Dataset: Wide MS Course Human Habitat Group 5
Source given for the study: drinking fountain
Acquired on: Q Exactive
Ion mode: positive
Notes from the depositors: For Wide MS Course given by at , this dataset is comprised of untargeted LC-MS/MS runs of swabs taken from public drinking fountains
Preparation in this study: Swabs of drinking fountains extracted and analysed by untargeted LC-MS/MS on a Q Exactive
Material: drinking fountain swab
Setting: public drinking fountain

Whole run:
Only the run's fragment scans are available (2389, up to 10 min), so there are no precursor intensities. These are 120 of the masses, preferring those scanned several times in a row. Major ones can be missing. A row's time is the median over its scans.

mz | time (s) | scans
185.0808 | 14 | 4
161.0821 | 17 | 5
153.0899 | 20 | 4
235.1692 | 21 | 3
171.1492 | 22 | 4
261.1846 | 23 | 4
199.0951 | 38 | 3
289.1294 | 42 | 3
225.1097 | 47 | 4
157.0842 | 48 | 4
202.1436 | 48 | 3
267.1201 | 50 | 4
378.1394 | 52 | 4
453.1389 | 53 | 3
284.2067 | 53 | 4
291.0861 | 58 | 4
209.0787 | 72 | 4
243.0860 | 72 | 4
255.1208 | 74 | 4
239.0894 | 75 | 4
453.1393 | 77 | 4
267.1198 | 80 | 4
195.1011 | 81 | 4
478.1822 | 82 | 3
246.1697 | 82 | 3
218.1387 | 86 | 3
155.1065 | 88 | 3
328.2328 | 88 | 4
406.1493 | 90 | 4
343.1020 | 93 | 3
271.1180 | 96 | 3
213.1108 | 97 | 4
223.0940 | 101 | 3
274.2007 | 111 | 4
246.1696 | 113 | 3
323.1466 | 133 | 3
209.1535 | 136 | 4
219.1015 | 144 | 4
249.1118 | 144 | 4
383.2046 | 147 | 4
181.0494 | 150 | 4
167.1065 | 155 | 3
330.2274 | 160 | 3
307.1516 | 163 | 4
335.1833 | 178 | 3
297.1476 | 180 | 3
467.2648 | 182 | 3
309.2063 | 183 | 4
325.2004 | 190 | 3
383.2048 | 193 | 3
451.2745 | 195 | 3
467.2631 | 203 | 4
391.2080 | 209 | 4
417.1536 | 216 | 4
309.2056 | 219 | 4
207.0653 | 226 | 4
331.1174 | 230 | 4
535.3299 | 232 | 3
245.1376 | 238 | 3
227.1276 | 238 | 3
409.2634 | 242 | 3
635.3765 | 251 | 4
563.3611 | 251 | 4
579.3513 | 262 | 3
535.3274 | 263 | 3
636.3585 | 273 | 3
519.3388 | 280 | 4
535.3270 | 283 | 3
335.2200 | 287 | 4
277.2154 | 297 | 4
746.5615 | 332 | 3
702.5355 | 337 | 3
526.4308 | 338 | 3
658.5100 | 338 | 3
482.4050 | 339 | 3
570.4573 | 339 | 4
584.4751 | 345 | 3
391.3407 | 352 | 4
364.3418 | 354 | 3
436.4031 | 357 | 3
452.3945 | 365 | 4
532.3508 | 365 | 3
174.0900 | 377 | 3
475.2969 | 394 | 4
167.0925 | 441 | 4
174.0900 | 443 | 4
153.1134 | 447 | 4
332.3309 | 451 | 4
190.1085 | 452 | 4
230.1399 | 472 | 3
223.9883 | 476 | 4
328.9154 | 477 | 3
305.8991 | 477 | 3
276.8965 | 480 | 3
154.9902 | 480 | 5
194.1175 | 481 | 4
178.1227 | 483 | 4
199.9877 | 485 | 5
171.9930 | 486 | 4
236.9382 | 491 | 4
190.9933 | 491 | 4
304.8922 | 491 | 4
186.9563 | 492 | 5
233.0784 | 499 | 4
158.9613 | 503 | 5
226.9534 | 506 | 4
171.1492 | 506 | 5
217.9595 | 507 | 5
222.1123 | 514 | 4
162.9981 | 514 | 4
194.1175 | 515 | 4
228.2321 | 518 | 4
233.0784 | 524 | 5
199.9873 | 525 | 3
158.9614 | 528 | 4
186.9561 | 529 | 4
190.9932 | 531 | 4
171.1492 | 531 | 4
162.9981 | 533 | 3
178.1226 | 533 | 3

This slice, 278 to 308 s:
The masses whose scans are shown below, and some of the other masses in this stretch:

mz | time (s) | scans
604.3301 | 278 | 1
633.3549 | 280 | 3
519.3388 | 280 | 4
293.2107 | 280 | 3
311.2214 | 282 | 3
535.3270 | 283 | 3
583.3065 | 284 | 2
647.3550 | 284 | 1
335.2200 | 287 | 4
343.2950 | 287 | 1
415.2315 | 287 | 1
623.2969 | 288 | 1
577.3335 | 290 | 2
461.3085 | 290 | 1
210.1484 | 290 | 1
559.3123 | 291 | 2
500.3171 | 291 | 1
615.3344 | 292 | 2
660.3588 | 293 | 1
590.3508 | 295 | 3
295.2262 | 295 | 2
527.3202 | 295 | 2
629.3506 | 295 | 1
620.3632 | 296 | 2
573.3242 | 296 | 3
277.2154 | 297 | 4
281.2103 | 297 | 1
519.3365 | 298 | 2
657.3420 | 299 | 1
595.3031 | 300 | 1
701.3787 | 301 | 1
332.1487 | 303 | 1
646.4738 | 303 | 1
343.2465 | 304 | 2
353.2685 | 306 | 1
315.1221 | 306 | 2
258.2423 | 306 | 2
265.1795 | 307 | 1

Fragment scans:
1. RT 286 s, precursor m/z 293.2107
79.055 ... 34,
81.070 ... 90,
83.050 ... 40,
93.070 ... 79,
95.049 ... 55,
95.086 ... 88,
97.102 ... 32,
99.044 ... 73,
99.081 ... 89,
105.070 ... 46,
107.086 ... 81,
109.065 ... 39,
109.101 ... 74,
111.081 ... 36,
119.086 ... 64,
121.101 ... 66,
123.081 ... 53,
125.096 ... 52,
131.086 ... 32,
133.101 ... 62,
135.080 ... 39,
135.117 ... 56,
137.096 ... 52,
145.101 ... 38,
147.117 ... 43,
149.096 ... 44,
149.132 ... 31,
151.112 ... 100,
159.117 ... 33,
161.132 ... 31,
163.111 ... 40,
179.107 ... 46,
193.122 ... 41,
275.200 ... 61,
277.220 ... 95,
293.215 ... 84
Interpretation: Mass differences fit H2O to 275.200. Fragments with one fitting formula: 161.132 C12H17+, 159.117 C12H15+, 151.112 C10H15O+, 149.132 C11H17+, 149.096 C10H13O+, 147.117 C11H15+, 145.101 C11H13+, 137.096 C9H13O+, 135.117 C10H15+, 133.101 C10H13+, 131.086 C10H11+, 121.101 C9H13+, 119.086 C9H11+, 111.081 C7H11O+, 109.101 C8H13+, 109.065 C7H9O+, 107.086 C8H11+, 105.070 C8H9+, 99.081 C6H11O+, 99.044 C5H7O2+, 97.102 C7H13+, 95.086 C7H11+, 95.049 C6H7O+, 93.070 C7H9+, 83.050 C5H7O+, 81.070 C6H9+, 79.055 C6H7+.

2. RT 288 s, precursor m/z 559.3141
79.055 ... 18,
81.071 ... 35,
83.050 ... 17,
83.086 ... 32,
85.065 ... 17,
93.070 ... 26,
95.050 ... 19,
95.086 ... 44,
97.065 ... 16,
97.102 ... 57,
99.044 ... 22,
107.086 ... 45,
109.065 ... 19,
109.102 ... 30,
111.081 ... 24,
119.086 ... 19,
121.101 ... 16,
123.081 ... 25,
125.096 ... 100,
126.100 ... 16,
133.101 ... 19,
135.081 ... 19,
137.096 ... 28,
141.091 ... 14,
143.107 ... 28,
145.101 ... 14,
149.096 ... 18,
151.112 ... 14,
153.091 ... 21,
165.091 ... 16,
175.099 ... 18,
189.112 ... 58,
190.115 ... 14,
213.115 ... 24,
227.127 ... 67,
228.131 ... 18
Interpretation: Ranked ion formulas (unconfirmed): C25H51O11S+, score 0.23. Fragments with one fitting formula: 151.112 C10H15O+, 149.096 C10H13O+, 145.101 C11H13+, 143.107 C8H15O2+, 141.091 C8H13O2+, 137.096 C9H13O+, 133.101 C10H13+, 121.101 C9H13+, 119.086 C9H11+, 111.081 C7H11O+, 109.102 C8H13+, 109.065 C7H9O+, 107.086 C8H11+, 99.044 C5H7O2+, 97.102 C7H13+, 97.065 C6H9O+, 95.086 C7H11+, 95.050 C6H7O+, 93.070 C7H9+, 85.065 C5H9O+, 83.086 C6H11+, 83.050 C5H7O+, 81.071 C6H9+, 79.055 C6H7+.

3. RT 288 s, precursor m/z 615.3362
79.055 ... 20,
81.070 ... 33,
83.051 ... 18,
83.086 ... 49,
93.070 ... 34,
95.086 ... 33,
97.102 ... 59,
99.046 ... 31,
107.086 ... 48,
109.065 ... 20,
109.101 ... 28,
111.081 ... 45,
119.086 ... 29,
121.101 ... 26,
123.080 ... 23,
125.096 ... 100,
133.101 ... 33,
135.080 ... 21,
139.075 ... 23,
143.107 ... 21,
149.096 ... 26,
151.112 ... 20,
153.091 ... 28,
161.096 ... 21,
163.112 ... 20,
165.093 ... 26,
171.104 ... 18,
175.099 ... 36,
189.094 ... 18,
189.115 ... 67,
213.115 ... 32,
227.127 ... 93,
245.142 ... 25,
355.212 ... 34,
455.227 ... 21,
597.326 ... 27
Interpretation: Mass differences fit H2O to 597.326. Fragments with one fitting formula: 163.112 C11H15O+, 151.112 C10H15O+, 149.096 C10H13O+, 143.107 C8H15O2+, 133.101 C10H13+, 121.101 C9H13+, 119.086 C9H11+, 111.081 C7H11O+, 109.101 C8H13+, 109.065 C7H9O+, 107.086 C8H11+, 97.102 C7H13+, 95.086 C7H11+, 93.070 C7H9+, 83.086 C6H11+, 81.070 C6H9+, 79.055 C6H7+.

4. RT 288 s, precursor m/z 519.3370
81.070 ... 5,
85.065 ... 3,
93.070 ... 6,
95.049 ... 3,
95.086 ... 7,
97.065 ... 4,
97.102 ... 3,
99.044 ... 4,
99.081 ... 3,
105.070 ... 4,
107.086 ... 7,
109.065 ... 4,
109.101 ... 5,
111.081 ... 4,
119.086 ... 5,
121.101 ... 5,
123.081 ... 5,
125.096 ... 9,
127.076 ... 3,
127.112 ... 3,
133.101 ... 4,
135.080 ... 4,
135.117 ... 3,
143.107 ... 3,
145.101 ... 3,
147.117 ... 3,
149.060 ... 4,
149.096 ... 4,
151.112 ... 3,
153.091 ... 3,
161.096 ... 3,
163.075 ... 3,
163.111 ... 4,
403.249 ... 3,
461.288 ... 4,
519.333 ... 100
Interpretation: Fragments with one fitting formula: 151.112 C10H15O+, 149.096 C10H13O+, 147.117 C11H15+, 145.101 C11H13+, 143.107 C8H15O2+, 135.117 C10H15+, 133.101 C10H13+, 127.112 C8H15O+, 127.076 C7H11O2+, 121.101 C9H13+, 119.086 C9H11+, 111.081 C7H11O+, 109.101 C8H13+, 109.065 C7H9O+, 107.086 C8H11+, 105.070 C8H9+, 99.081 C6H11O+, 99.044 C5H7O2+, 97.102 C7H13+, 97.065 C6H9O+, 95.086 C7H11+, 95.049 C6H7O+, 93.070 C7H9+, 85.065 C5H9O+, 81.070 C6H9+.

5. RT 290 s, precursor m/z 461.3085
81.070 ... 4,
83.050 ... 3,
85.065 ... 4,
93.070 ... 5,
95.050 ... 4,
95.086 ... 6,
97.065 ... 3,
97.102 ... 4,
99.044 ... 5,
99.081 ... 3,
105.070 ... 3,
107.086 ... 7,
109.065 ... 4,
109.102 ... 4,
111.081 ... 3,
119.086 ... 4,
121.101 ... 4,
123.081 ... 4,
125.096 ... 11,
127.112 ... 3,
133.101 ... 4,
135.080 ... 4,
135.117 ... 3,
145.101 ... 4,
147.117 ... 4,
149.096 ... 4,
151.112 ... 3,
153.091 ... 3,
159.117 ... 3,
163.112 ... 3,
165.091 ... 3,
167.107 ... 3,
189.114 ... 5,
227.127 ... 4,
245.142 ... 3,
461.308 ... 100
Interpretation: Likely formula C22H46O8 ([M+Na]+, ion C22H46NaO8+). This ion alone may not settle the call. Estimated probability 0.88.
Fragment ions: 461.308: precursor; 227.127: C12H19O4+; 167.107: C10H15O2+; 165.091: C10H13O2+; 163.112: C11H15O+; 159.117: C12H15+; 153.091: C9H13O2+; 151.112: C10H15O+; 149.096: C10H13O+; 147.117: C11H15+; 145.101: C11H13+; 135.117: C10H15+; 133.101: C10H13+; 127.112: C8H15O+; 121.101: C9H13+; 119.086: C9H11+; 111.081: C7H11O+; 109.102: C8H13+; 109.065: C7H9O+; 107.086: C8H11+; 105.070: C8H9+; 99.081: C6H11O+; 99.044: C5H7O2+; 97.102: C7H13+; 97.065: C6H9O+; 95.086: C7H11+; 95.050: C6H7O+; 93.070: C7H9+; 85.065: C5H9O+; 83.050: C5H7O+; 81.070: C6H9+

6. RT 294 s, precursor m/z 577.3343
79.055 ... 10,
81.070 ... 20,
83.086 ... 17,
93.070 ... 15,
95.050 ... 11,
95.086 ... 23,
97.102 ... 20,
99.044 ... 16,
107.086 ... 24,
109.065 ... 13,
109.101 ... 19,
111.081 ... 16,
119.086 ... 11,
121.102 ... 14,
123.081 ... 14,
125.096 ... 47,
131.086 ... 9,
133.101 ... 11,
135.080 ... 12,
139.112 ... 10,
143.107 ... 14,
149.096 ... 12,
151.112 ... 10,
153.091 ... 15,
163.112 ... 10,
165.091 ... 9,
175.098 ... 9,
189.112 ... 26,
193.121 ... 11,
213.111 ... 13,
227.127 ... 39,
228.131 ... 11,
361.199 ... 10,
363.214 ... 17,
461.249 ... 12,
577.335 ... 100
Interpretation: Ion formula probably C30H50NaO9+. This ion alone may not settle the call. Estimated probability 0.69.
Fragment ions: 577.335: precursor; 461.249: C24H38NaO7+; 363.214: C19H32NaO5+; 227.127: C12H19O4+; 213.111: C11H17O4+; 189.112: C9H17O4+; 165.091: C10H13O2+; 163.112: C11H15O+; 153.091: C9H13O2+; 151.112: C10H15O+; 149.096: C10H13O+; 143.107: C8H15O2+; 139.112: C9H15O+; 133.101: C10H13+; 131.086: C10H11+; 121.102: C9H13+; 119.086: C9H11+; 111.081: C7H11O+; 109.101: C8H13+; 109.065: C7H9O+; 107.086: C8H11+; 99.044: C5H7O2+; 97.102: C7H13+; 95.086: C7H11+; 95.050: C6H7O+; 93.070: C7H9+; 83.086: C6H11+; 81.070: C6H9+; 79.055: C6H7+

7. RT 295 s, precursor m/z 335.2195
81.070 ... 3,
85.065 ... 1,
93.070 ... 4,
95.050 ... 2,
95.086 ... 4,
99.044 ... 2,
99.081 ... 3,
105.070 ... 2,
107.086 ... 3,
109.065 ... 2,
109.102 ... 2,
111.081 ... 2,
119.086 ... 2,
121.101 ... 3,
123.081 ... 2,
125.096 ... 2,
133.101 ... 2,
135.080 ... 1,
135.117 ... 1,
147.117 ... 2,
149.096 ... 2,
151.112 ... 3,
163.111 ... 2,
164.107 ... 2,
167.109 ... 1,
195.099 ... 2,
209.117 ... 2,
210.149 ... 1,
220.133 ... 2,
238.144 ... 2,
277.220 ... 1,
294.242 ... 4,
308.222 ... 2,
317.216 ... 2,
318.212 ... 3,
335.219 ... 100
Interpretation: A weak lead: FA 18:2;O2, C18H32O4, [M+Na]+. Estimated probability 0.52.
Fragment ions: 335.219: precursor; 209.117: C12H17O3+; 195.099: C9H16NaO3+; 163.111: C11H15O+; 151.112: C10H15O+; 149.096: C10H13O+; 147.117: C11H15+; 135.117: C10H15+; 133.101: C10H13+; 121.101: C9H13+; 119.086: C9H11+; 111.081: C7H11O+; 109.102: C8H13+; 109.065: C7H9O+; 107.086: C8H11+; 105.070: C8H9+; 99.081: C6H11O+; 99.044: C5H7O2+; 95.086: C7H11+; 95.050: C6H7O+; 93.070: C7H9+; 85.065: C5H9O+; 81.070: C6H9+

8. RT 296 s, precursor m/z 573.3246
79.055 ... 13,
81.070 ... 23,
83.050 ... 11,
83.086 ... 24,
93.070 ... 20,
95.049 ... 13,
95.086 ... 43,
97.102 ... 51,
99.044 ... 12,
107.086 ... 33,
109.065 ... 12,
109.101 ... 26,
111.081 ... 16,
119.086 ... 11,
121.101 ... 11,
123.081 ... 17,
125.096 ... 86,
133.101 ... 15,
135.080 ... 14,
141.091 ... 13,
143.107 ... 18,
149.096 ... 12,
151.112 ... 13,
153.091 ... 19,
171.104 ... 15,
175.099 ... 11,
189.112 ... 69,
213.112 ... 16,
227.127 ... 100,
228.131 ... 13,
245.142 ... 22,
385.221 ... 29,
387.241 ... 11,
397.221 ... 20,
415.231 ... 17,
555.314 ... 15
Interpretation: Ranked ion formulas (unconfirmed): C29H49O11+, score 0.62; C27H50NaO11+, score 0.19. If C29H49O11+: fragment formulas: 555.314 C29H47O10+, 415.231 C21H35O8+, 397.221 C21H33O7+, 385.221 C20H33O7+, 227.127 C12H19O4+, 213.112 C11H17O4+, 189.112 C9H17O4+, 153.091 C9H13O2+, 151.112 C10H15O+, 149.096 C10H13O+, 143.107 C8H15O2+, 141.091 C8H13O2+, 133.101 C10H13+, 121.101 C9H13+, 119.086 C9H11+, 111.081 C7H11O+, 109.101 C8H13+, 109.065 C7H9O+, 107.086 C8H11+, 99.044 C5H7O2+, 97.102 C7H13+, 95.086 C7H11+, 95.049 C6H7O+, 93.070 C7H9+, 83.086 C6H11+, 83.050 C5H7O+, 81.070 C6H9+, 79.055 C6H7+. Mass differences fit H2O to 555.314.

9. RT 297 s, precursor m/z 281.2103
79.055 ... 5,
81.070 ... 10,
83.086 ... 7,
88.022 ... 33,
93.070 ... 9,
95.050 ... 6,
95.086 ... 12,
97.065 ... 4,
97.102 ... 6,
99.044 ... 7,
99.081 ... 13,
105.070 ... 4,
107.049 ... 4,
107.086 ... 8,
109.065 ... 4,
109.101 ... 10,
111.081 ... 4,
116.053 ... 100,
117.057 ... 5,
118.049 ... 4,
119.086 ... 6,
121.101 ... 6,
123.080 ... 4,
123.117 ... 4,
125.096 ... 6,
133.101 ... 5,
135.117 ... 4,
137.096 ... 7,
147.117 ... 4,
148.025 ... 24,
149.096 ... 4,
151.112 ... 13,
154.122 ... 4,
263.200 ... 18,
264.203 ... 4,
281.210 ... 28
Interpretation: Likely formula C17H28O3 ([M+H]+, ion C17H29O3+). Much of the strong signal is not assigned to this ion.

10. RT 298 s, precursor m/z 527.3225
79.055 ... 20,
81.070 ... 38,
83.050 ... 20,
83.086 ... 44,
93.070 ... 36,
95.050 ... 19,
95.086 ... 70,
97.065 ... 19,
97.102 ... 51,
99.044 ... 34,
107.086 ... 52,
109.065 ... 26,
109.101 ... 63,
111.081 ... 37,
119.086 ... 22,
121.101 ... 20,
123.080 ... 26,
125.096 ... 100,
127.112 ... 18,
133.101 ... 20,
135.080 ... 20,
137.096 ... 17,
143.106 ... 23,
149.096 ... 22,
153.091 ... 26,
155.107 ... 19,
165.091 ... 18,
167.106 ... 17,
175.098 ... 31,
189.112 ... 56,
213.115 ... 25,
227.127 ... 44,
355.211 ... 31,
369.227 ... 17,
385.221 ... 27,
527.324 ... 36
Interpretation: Ranked ion formulas (unconfirmed): C28H47O9+, score 0.28; C29H43N4O5+, score 0.11. Fragments with one fitting formula: 155.107 C9H15O2+, 149.096 C10H13O+, 143.106 C8H15O2+, 137.096 C9H13O+, 133.101 C10H13+, 127.112 C8H15O+, 121.101 C9H13+, 119.086 C9H11+, 111.081 C7H11O+, 109.101 C8H13+, 109.065 C7H9O+, 107.086 C8H11+, 99.044 C5H7O2+, 97.102 C7H13+, 97.065 C6H9O+, 95.086 C7H11+, 95.050 C6H7O+, 93.070 C7H9+, 83.086 C6H11+, 83.050 C5H7O+, 81.070 C6H9+, 79.055 C6H7+.

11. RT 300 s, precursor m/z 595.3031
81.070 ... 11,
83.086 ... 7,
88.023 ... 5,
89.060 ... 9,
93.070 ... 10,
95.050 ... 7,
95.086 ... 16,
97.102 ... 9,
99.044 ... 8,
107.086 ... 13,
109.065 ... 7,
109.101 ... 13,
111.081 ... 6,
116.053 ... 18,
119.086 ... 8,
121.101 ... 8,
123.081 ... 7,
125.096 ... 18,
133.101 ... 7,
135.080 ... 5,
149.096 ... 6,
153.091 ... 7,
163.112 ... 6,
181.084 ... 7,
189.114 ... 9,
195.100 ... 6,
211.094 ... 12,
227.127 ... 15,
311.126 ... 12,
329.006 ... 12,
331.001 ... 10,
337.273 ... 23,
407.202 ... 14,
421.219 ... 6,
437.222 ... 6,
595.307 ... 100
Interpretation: Fragments with one fitting formula: 163.112 C11H15O+, 149.096 C10H13O+, 133.101 C10H13+, 121.101 C9H13+, 119.086 C9H11+, 111.081 C7H11O+, 109.101 C8H13+, 109.065 C7H9O+, 107.086 C8H11+, 99.044 C5H7O2+, 97.102 C7H13+, 95.086 C7H11+, 95.050 C6H7O+, 93.070 C7H9+, 89.060 C4H9O2+, 83.086 C6H11+, 81.070 C6H9+. Commonly read as 89.060 (polyethylene glycol unit), though other structures fit.

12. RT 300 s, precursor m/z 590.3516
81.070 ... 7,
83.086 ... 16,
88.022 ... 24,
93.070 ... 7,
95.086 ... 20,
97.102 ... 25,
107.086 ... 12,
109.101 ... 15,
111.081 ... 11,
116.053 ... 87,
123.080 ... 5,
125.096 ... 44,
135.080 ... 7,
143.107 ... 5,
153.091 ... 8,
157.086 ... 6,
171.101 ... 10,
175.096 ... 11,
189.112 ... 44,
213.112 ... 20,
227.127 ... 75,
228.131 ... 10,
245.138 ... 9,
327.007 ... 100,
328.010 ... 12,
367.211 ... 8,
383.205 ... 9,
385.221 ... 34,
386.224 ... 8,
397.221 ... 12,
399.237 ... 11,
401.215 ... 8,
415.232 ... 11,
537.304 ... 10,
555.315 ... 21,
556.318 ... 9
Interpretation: Ion formula probably C29H52NO11+. A better scan would help confirm this. Estimated probability 0.72.
Fragment ions: 555.315: C29H47O10+; 537.304: C29H45O9+; 415.232: C21H35O8+; 399.237: C21H35O7+; 397.221: C21H33O7+; 385.221: C20H33O7+; 383.205: C20H31O7+; 367.211: C20H31O6+; 245.138: C12H21O5+; 227.127: C12H19O4+; 213.112: C11H17O4+; 189.112: C9H17O4+; 175.096: C8H15O4+; 171.101: C9H15O3+; 157.086: C8H13O3+; 153.091: C9H13O2+; 143.107: C8H15O2+; 111.081: C7H11O+; 109.101: C8H13+; 107.086: C8H11+; 97.102: C7H13+; 95.086: C7H11+; 93.070: C7H9+; 83.086: C6H11+; 81.070: C6H9+

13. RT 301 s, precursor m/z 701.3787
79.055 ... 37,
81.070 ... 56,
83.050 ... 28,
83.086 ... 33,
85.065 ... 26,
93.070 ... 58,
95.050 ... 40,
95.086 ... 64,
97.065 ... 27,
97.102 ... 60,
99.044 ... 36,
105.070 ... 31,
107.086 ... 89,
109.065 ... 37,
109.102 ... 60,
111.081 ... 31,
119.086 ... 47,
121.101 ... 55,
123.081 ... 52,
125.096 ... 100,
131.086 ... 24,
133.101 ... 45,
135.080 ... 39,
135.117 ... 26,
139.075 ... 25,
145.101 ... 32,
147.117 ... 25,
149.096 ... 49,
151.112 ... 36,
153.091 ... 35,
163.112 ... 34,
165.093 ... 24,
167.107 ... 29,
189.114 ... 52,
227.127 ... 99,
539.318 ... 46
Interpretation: Ranked ion formulas (unconfirmed): C41H53N2O8+, score 0.10. Fragments with one fitting formula: 163.112 C11H15O+, 151.112 C10H15O+, 149.096 C10H13O+, 147.117 C11H15+, 145.101 C11H13+, 135.117 C10H15+, 133.101 C10H13+, 131.086 C10H11+, 121.101 C9H13+, 119.086 C9H11+, 111.081 C7H11O+, 109.102 C8H13+, 109.065 C7H9O+, 107.086 C8H11+, 105.070 C8H9+, 99.044 C5H7O2+, 97.102 C7H13+, 97.065 C6H9O+, 95.086 C7H11+, 95.050 C6H7O+, 93.070 C7H9+, 85.065 C5H9O+, 83.086 C6H11+, 83.050 C5H7O+, 81.070 C6H9+, 79.055 C6H7+.

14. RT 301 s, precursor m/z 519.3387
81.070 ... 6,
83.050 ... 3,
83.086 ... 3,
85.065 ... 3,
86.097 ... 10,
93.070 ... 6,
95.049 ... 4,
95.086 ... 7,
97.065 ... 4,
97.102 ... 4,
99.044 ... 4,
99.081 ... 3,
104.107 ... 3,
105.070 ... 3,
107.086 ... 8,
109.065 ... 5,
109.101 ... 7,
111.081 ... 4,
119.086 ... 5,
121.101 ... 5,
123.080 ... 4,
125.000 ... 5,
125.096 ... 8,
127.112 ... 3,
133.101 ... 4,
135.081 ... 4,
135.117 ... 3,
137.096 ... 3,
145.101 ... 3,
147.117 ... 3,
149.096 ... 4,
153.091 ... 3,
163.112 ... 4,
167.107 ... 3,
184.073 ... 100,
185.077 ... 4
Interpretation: Fragments with one fitting formula: 121.101 C9H13+, 109.101 C8H13+, 109.065 C7H9O+, 107.086 C8H11+, 95.086 C7H11+, 93.070 C7H9+, 86.097 C5H12N+, 81.070 C6H9+.

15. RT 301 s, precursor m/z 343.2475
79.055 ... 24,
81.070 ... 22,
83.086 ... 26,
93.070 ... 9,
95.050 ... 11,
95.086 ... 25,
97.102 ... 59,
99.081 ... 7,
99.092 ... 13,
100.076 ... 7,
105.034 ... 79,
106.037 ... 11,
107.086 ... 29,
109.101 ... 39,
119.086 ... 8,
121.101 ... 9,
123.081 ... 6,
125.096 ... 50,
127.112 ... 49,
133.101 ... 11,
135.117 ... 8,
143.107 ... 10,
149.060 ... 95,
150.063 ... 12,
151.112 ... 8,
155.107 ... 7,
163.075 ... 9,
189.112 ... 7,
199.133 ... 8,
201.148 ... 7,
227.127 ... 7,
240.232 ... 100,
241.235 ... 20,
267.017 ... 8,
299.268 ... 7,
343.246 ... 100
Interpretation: Likely formula C19H34O5 ([M+H]+, ion C19H35O5+). A better scan would help confirm this. Estimated probability 0.75.
Fragment ions: 343.246: precursor; 227.127: C12H19O4+; 201.148: C11H21O3+; 199.133: C11H19O3+; 189.112: C9H17O4+; 163.075: C10H11O2+; 155.107: C9H15O2+; 151.112: C10H15O+; 149.060: C9H9O2+; 143.107: C8H15O2+; 135.117: C10H15+; 133.101: C10H13+; 127.112: C8H15O+; 121.101: C9H13+; 119.086: C9H11+; 109.101: C8H13+; 107.086: C8H11+; 105.034: C7H5O+; 99.081: C6H11O+; 97.102: C7H13+; 95.086: C7H11+; 95.050: C6H7O+; 93.070: C7H9+; 83.086: C6H11+; 81.070: C6H9+; 79.055: C6H7+

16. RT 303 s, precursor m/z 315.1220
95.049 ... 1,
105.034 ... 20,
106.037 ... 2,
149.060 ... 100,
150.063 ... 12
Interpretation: Likely Diethylene glycol dibenzoate, O=C(OCCOCCOC(=O)c1ccccc1)c1ccccc1 or a close isomer (C18H18O5, [M+H]+). Estimated probability 0.89.
Fragment ions: 149.060: C9H9O2+; 105.034: C7H5O+
Possible structures for C18H18O5 [M+H]+ (probability): Diethylene glycol dibenzoate, O=C(OCCOCCOC(=O)c1ccccc1)c1ccccc1 0.42; other 0.58

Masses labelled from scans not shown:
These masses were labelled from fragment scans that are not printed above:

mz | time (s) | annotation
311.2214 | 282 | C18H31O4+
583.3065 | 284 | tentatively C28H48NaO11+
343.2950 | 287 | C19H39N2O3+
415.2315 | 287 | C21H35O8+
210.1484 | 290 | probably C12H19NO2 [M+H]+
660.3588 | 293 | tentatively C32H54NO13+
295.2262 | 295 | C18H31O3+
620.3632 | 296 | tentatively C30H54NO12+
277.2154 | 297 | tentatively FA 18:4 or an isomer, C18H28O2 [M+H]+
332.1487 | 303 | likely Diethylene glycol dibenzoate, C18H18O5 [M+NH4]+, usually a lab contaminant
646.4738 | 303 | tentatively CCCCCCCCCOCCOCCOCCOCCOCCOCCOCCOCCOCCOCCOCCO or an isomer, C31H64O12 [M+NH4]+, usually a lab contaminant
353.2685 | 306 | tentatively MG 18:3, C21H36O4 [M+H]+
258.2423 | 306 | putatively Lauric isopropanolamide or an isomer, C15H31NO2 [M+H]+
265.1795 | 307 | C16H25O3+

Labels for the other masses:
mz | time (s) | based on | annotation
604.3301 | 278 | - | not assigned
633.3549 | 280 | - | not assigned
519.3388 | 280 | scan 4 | not assigned
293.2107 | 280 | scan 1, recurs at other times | not assigned (perhaps background, or a peak's tail)
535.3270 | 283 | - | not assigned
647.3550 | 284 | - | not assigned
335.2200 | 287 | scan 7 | tentatively FA 18:2;O2, C18H32O4 [M+Na]+
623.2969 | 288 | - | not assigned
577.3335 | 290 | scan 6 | tentatively C30H50NaO9+
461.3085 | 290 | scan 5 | probably C22H46O8 [M+Na]+
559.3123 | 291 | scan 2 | not assigned
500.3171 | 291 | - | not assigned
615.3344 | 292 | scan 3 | not assigned
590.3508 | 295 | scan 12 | tentatively C29H52NO11+
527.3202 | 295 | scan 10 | not assigned
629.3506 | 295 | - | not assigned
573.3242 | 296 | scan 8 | not assigned
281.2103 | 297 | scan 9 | probably C17H28O3 [M+H]+ (the spectrum may be mixed)
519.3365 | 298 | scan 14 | not assigned
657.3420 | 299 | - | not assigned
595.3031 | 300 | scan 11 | not assigned
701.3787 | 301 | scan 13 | not assigned
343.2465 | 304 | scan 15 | probably C19H34O5 [M+H]+
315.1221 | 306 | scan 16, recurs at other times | likely Diethylene glycol dibenzoate or an isomer, C18H18O5 [M+H]+, usually a lab contaminant (perhaps background, or a peak's tail)